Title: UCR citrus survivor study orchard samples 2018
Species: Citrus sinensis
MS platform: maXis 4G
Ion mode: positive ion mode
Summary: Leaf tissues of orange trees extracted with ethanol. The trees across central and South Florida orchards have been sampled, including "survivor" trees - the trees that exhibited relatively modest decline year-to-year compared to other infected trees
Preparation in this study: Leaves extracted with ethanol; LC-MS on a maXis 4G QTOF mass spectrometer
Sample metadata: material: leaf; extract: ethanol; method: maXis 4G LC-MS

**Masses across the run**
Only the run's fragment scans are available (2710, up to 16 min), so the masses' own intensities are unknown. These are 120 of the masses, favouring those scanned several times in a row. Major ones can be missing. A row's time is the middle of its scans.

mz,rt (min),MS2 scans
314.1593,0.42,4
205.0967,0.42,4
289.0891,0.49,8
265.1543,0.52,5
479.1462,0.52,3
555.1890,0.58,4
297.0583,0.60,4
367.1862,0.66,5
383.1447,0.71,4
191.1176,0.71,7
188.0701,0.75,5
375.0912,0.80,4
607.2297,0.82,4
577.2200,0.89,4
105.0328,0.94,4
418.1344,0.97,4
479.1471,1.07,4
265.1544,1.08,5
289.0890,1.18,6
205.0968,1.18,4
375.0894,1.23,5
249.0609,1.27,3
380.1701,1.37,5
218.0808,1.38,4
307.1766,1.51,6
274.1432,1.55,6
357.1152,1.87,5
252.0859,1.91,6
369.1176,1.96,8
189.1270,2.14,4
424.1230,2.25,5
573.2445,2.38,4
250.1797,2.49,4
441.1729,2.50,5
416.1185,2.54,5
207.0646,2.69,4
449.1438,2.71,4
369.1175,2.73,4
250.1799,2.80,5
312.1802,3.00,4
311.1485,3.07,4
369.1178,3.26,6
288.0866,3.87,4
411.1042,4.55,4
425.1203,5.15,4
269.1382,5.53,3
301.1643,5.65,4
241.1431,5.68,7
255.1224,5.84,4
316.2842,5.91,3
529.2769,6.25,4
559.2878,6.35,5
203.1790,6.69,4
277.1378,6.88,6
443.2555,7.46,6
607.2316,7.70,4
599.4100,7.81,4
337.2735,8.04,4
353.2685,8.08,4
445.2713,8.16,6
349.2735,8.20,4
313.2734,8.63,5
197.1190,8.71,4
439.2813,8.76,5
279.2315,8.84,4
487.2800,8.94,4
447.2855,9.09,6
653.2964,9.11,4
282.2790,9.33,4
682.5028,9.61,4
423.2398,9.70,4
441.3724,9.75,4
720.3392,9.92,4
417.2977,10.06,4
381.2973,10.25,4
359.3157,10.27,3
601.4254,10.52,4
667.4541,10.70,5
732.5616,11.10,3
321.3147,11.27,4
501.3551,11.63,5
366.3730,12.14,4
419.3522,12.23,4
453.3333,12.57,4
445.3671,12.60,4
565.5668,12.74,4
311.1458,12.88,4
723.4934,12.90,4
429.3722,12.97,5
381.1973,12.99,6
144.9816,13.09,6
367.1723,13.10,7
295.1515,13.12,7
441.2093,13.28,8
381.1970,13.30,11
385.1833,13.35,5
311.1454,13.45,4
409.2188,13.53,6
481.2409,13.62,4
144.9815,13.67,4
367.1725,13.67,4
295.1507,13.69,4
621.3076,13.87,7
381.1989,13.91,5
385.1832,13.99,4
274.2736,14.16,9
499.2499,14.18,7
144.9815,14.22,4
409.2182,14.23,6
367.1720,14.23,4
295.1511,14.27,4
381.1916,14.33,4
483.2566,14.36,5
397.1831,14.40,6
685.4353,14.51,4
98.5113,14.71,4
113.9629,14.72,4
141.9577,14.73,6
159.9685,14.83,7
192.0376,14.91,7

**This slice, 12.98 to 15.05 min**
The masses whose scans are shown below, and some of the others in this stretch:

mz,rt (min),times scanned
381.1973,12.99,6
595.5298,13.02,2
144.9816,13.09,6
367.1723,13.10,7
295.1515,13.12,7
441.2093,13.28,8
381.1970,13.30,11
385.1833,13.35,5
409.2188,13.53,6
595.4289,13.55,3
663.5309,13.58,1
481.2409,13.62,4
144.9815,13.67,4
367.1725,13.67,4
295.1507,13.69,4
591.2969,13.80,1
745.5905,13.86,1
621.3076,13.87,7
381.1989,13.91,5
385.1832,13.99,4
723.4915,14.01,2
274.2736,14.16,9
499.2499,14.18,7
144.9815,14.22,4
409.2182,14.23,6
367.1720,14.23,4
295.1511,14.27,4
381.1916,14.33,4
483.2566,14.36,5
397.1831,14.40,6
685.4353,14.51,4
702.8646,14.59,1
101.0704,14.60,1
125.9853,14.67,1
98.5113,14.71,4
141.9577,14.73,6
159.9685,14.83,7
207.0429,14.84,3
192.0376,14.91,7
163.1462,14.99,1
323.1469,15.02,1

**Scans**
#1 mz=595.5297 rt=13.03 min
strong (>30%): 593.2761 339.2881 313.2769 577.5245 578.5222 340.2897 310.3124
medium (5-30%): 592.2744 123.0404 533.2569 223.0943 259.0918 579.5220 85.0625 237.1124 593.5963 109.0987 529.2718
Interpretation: Ion formula C37H71O5+; adduct and structure open. Much of the strong signal is not assigned to this ion.

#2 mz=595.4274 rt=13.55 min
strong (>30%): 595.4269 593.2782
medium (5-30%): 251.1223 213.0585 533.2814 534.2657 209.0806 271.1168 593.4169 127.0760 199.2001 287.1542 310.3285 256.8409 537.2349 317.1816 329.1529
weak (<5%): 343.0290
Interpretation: No annotation.

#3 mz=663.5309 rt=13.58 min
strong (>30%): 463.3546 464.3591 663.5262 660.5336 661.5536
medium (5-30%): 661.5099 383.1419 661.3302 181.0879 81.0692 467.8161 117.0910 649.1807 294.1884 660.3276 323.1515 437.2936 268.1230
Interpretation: Best ion formula, uncertain: C42H72NaO4+.

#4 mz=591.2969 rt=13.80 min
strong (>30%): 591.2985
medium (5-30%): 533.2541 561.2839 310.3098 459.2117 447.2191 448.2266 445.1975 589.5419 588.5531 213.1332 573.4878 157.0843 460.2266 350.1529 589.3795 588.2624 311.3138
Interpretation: Mass differences fit CH2O to 561.2839.

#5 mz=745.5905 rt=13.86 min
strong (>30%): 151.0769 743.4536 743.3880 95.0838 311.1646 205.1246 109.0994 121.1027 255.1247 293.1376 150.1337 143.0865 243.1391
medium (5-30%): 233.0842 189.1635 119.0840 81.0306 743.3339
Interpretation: Unassigned.

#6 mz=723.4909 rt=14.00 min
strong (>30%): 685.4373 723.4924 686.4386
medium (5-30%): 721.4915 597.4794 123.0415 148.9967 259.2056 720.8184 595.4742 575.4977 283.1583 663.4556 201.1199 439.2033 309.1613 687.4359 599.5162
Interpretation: Best ion formula, uncertain: C39H73NaO8P+. A better scan would help confirm this. Much of the strong signal is not assigned to this ion.

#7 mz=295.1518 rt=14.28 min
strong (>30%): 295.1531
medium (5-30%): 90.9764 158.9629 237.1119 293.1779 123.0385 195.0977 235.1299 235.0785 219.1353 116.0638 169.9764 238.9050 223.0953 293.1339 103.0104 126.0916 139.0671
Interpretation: Mass differences fit C2H4O2 to 235.1299. Fragments with one fitting formula: 126.0916 C7H12NO+.

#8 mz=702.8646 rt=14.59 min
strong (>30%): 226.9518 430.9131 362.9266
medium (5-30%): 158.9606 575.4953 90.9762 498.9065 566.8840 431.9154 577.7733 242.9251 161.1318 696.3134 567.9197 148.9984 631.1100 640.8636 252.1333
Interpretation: Reads as salt cluster ion. A better scan would help confirm this.

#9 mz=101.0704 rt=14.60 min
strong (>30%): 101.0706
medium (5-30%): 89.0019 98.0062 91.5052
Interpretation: Best ion formula, uncertain: C4H9N2O+. A better scan would help confirm this.

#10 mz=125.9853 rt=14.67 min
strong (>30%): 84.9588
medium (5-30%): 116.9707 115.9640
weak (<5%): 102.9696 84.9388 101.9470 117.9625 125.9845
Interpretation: Reads as inorganic or metal-containing ion.

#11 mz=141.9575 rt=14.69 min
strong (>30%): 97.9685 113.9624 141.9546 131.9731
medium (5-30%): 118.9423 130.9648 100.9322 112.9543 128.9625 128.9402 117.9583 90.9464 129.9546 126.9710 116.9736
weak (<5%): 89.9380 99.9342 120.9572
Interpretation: Reads as inorganic or metal-containing ion.

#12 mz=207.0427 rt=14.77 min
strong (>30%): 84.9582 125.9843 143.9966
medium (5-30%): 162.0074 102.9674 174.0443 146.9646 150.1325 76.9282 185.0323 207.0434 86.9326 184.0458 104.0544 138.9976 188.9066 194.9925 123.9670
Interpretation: Reads as inorganic or metal-containing ion.

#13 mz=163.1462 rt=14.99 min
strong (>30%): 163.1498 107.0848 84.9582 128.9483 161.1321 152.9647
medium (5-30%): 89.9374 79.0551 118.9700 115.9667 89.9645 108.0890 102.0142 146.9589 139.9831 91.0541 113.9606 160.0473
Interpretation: Fragments with one fitting formula: 161.1321 C12H17+, 107.0848 C8H11+, 91.0541 C7H7+.

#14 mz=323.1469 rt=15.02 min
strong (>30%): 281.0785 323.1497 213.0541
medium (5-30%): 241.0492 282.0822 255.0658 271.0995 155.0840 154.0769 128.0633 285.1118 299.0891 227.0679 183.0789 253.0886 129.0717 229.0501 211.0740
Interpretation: Fragments with one fitting formula: 155.0840 C12H11+.

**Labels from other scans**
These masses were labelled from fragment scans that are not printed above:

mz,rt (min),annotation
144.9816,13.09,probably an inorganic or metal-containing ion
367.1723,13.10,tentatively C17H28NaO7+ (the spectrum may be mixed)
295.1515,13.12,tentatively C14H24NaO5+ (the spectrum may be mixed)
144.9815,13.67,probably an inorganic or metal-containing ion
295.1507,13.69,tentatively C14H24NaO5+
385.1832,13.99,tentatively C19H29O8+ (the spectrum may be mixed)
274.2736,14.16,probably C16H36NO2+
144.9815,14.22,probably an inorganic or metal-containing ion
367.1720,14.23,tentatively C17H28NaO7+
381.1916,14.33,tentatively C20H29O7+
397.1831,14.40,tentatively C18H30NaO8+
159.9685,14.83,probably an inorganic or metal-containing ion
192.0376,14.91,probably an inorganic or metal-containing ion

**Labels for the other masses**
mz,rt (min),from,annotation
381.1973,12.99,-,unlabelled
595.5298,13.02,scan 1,probably C37H71O5+ (the spectrum may be mixed)
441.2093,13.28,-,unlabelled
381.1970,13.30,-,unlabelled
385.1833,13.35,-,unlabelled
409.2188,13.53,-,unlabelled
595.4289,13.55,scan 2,unlabelled
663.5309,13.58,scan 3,tentatively C42H72NaO4+
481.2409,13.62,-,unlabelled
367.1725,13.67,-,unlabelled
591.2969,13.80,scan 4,unlabelled
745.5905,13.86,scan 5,unlabelled
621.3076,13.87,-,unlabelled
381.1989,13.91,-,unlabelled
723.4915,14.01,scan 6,tentatively C39H73NaO8P+ (the spectrum may be mixed)
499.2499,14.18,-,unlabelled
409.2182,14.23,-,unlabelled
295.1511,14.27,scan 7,unlabelled
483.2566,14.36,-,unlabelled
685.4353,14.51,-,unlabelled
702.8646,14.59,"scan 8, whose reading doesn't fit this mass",unlabelled
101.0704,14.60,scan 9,tentatively C4H9N2O+
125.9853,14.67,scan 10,probably an inorganic or metal-containing ion
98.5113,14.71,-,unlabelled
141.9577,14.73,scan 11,probably an inorganic or metal-containing ion
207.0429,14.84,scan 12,probably an inorganic or metal-containing ion
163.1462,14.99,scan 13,unlabelled
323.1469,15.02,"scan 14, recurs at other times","unlabelled (perhaps background, or a peak's tail)"